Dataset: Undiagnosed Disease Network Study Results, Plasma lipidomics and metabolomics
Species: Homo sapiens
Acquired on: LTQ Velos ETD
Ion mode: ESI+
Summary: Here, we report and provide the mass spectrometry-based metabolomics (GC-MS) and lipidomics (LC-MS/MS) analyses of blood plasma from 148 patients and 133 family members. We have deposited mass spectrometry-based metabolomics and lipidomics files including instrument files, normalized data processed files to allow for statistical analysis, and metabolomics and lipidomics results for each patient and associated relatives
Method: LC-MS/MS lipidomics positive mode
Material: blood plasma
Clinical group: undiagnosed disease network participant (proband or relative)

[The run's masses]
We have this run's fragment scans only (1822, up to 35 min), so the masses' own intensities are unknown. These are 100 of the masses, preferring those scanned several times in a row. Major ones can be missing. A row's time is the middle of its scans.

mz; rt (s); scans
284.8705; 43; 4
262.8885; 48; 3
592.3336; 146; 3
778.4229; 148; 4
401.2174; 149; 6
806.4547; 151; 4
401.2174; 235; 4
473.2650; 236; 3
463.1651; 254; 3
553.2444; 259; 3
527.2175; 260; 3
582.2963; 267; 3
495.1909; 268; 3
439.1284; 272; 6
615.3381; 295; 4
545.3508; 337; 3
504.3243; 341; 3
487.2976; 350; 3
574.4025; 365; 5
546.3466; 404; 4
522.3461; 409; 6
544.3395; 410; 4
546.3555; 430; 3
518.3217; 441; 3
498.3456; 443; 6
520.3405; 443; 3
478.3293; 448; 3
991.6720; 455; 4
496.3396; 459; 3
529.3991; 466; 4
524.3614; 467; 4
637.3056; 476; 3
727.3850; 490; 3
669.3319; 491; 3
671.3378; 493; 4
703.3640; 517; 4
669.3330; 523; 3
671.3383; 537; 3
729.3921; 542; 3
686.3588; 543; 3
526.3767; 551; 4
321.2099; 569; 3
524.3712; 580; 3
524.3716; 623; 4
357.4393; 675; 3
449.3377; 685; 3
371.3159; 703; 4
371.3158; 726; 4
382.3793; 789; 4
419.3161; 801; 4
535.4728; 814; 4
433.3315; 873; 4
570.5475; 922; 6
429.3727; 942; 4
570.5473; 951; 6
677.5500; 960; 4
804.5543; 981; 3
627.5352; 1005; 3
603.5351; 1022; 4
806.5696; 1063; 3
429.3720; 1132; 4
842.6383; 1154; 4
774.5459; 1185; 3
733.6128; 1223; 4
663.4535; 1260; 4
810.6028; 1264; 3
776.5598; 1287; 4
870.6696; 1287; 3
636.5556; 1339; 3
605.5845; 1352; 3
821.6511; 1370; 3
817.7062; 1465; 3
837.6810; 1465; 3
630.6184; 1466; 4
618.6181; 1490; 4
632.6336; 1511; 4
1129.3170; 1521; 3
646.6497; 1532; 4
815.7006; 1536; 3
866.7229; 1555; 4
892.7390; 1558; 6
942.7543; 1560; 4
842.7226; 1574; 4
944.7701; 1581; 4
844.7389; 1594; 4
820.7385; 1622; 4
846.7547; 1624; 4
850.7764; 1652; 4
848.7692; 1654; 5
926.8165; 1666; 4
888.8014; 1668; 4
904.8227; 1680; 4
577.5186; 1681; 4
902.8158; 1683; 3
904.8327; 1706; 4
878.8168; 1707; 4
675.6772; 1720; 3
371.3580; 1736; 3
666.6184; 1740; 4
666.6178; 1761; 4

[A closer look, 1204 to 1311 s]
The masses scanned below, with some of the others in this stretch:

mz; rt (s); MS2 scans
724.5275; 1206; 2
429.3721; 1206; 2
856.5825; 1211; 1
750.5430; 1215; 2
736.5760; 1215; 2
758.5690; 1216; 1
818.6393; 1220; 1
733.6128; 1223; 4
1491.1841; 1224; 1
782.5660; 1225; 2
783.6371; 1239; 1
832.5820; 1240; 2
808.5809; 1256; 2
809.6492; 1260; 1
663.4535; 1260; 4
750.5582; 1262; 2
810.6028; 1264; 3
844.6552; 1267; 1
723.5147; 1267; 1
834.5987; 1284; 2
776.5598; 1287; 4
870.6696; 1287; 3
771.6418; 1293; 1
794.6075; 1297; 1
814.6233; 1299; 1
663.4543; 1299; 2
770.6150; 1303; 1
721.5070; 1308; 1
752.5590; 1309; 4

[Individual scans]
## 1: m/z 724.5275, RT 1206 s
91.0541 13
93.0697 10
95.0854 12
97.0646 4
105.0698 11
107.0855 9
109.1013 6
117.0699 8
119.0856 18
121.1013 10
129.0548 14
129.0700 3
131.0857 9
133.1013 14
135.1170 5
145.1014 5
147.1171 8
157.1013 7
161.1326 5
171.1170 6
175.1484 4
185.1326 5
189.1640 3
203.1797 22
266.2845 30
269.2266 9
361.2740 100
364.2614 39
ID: The ion is C41H75NO7P+. Estimated probability 1.00.
Assigned peaks:
- 91.0541 = C7H7+
- 93.0697 = C7H9+
- 95.0854 = C7H11+
- 97.0646 = C6H9O+
- 105.0698 = C8H9+
- 107.0855 = C8H11+
- 109.1013 = C8H13+
- 117.0699 = C9H9+
- 119.0856 = C9H11+
- 121.1013 = C9H13+
- 129.0548 = C6H9O3+
- 131.0857 = C10H11+
- 133.1013 = C10H13+
- 135.1170 = C10H15+
- 145.1014 = C11H13+
- 147.1171 = C11H15+
- 157.1013 = C12H13+
- 161.1326 = C12H17+
- 171.1170 = C13H15+
- 175.1484 = C13H19+
- 185.1326 = C14H17+
- 203.1797 = C15H23+
- 266.2845 = C18H36N+
- 269.2266 = C20H29+
- 361.2740 = C23H37O3+
- 364.2614 = C18H39NO4P+

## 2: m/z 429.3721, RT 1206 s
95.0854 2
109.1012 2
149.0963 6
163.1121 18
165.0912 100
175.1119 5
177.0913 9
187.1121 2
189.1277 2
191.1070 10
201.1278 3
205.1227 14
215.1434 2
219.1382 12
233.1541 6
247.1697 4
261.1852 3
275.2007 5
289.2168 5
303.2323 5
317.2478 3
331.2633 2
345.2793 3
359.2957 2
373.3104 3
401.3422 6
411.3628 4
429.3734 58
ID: The ion is C29H49O2+. Estimated probability 0.98.
Assigned peaks:
- 149.0963 = C10H13O+
- 163.1121 = C11H15O+
- 165.0912 = C10H13O2+
- 175.1119 = C12H15O+
- 177.0913 = C11H13O2+
- 191.1070 = C12H15O2+
- 205.1227 = C13H17O2+
- 219.1382 = C14H19O2+
- 233.1541 = C15H21O2+
- 247.1697 = C16H23O2+
- 275.2007 = C18H27O2+
- 289.2168 = C19H29O2+
- 303.2323 = C20H31O2+
- 401.3422 = C27H45O2+ (loss of C2H4)
- 429.3734 = C29H49O2+ (precursor)

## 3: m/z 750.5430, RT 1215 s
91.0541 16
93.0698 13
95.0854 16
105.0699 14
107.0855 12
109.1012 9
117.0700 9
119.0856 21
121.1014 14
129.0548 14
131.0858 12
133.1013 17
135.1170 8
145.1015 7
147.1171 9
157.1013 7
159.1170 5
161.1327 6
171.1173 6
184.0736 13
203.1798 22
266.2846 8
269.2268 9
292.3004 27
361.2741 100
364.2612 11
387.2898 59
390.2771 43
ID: The ion is C43H77NO7P+. Estimated probability 1.00. Likely class: Glycerophospholipids.
Assigned peaks:
- 91.0541 = C7H7+
- 93.0698 = C7H9+
- 95.0854 = C7H11+
- 105.0699 = C8H9+
- 107.0855 = C8H11+
- 109.1012 = C8H13+
- 117.0700 = C9H9+
- 119.0856 = C9H11+
- 121.1014 = C9H13+
- 129.0548 = C6H9O3+
- 131.0858 = C10H11+
- 133.1013 = C10H13+
- 135.1170 = C10H15+
- 145.1015 = C11H13+
- 147.1171 = C11H15+
- 157.1013 = C12H13+
- 159.1170 = C12H15+
- 161.1327 = C12H17+
- 171.1173 = C13H15+
- 184.0736 = C5H15NO4P+
- 203.1798 = C15H23+
- 266.2846 = C18H36N+
- 269.2268 = C20H29+
- 292.3004 = C20H38N+
- 361.2741 = C23H37O3+
- 364.2612 = C18H39NO4P+
- 387.2898 = C25H39O3+
- 390.2771 = C20H41NO4P+

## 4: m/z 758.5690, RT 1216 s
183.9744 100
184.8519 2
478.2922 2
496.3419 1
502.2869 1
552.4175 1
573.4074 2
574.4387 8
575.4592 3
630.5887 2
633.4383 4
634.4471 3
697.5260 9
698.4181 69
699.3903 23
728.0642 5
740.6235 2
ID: Tentative composition C42H81NO8P+. A better scan would help confirm this. Some main peaks are unassigned, so the spectrum may be mixed.

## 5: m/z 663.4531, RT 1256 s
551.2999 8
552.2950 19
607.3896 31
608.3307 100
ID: Tentative composition C42H64O4P+. Some main peaks are unassigned, so the spectrum may be mixed.

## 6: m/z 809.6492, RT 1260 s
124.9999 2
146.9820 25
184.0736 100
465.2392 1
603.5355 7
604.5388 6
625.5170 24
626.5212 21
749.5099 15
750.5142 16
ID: Tentative composition C47H90N2O6P+. A better scan would help confirm this.

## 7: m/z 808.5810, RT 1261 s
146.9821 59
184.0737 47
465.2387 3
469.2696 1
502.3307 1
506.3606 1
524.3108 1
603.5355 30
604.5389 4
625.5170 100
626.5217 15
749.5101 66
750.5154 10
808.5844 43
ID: The ion is C44H84NNaO8P+. Estimated probability 0.95.
Assigned peaks:
- 146.9821 = C2H5NaO4P+
- 603.5355 = C39H71O4+
- 749.5101 = C41H75NaO8P+ (loss of C3H9N)
- 808.5844 = C44H84NNaO8P+ (precursor)

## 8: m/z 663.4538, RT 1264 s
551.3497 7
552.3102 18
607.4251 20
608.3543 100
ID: The ion is C42H64O4P+. A better scan would help confirm this. Some main peaks are unassigned, so the spectrum may be mixed.

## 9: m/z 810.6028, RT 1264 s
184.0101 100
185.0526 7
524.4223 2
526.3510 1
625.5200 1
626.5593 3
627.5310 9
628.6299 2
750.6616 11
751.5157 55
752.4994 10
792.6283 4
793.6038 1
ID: Tentative composition C46H85NO8P+. A better scan would help confirm this.

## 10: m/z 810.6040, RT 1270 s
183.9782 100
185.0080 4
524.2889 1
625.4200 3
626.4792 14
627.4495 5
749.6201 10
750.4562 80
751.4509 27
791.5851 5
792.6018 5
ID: Tentative composition C46H85NO8P+. A better scan would help confirm this.

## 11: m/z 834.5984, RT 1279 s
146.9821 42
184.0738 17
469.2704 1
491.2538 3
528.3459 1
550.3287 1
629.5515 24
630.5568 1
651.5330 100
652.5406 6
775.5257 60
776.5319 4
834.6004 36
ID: Tentative composition C46H86NNaO8P+. Estimated probability 0.59. Likely class: Glycerophospholipids.
Assigned peaks:
- 146.9821 = C2H5NaO4P+
- 629.5515 = C41H73O4+
- 775.5257 = C43H77NaO8P+ (loss of C3H9N)
- 834.6004 = C46H86NNaO8P+ (precursor)

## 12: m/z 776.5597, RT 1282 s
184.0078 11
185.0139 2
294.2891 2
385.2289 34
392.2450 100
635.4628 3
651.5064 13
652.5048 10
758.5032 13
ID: Tentative composition C45H79NO7P+. A better scan would help confirm this.

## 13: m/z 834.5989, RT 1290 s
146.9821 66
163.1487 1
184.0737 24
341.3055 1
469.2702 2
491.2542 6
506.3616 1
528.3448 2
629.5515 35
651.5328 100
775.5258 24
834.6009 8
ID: Tentative composition C46H86NNaO8P+. Estimated probability 0.59.
Assigned peaks:
- 146.9821 = C2H5NaO4P+
- 491.2542 = C25H41NaO6P+
- 629.5515 = C41H73O4+
- 775.5258 = C43H77NaO8P+ (loss of C3H9N)
- 834.6009 = C46H86NNaO8P+ (precursor)

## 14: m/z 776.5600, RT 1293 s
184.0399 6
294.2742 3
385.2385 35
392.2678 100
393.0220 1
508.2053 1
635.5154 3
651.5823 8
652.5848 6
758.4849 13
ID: Tentative composition C45H79NO7P+. A better scan would help confirm this. Estimated probability 0.81.
Assigned peaks:
- 184.0399 = C11H6NO2+
- 385.2385 = C24H33O4+

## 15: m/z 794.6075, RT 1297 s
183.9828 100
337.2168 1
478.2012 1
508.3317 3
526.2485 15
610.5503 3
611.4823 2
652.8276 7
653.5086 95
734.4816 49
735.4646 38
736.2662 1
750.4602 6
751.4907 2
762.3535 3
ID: Tentative composition C46H85NO7P+. A better scan would help confirm this. Some main peaks are unassigned, so the spectrum may be mixed.

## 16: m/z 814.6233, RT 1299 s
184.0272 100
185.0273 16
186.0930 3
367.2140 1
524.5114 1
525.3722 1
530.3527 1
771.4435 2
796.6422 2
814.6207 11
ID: Tentative composition C46H87NO8P+. What was isolated is the M+2 isotope of that ion.

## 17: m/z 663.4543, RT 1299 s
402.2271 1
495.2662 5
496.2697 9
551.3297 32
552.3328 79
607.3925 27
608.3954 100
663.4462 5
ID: C42H64O4P+; most likely C42H63O4P as [M+H]+. No structure assigned.

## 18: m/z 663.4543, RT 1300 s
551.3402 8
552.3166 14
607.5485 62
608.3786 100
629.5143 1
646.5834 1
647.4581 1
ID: Tentative composition C42H64O4P+. A better scan would help confirm this. Some main peaks are unassigned, so the spectrum may be mixed.

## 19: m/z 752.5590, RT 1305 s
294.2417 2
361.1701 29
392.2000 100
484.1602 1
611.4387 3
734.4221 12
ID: Tentative composition C43H79NO7P+. This ion alone may not settle the call. Estimated probability 0.68.

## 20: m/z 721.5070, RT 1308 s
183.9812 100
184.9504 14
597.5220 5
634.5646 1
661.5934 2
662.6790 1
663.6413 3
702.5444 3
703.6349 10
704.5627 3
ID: Tentative composition C38H73O12+. A better scan would help confirm this. Some main peaks are unassigned, so the spectrum may be mixed.

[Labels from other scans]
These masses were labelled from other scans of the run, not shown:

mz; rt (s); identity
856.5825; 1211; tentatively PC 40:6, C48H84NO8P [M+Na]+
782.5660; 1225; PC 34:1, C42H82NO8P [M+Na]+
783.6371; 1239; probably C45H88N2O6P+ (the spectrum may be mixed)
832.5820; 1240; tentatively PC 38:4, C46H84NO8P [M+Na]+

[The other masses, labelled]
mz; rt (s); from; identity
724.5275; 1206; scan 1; C41H75NO7P+
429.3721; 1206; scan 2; C29H49O2+
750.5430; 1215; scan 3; C43H77NO7P+
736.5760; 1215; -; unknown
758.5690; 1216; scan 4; tentatively C42H81NO8P+ (the spectrum may be mixed)
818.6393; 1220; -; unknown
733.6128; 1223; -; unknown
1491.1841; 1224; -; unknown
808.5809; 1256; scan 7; C44H84NNaO8P+
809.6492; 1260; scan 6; tentatively C47H90N2O6P+
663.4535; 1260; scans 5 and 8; tentatively C42H64O4P+ (the spectrum may be mixed)
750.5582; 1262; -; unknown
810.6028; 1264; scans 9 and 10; tentatively C46H85NO8P+
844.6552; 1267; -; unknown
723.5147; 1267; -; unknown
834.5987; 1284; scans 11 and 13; tentatively C46H86NNaO8P+
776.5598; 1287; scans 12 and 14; tentatively C45H79NO7P+
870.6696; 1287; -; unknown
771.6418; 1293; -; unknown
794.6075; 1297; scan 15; tentatively C46H85NO7P+ (the spectrum may be mixed)
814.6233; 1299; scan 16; perhaps an isotope peak of C46H87NO8P+
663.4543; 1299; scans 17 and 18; probably C42H63O4P [M+H]+
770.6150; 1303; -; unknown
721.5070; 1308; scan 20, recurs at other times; tentatively C38H73O12+ (the spectrum may be mixed) (perhaps background, or a peak's tail)
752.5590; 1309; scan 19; tentatively C43H79NO7P+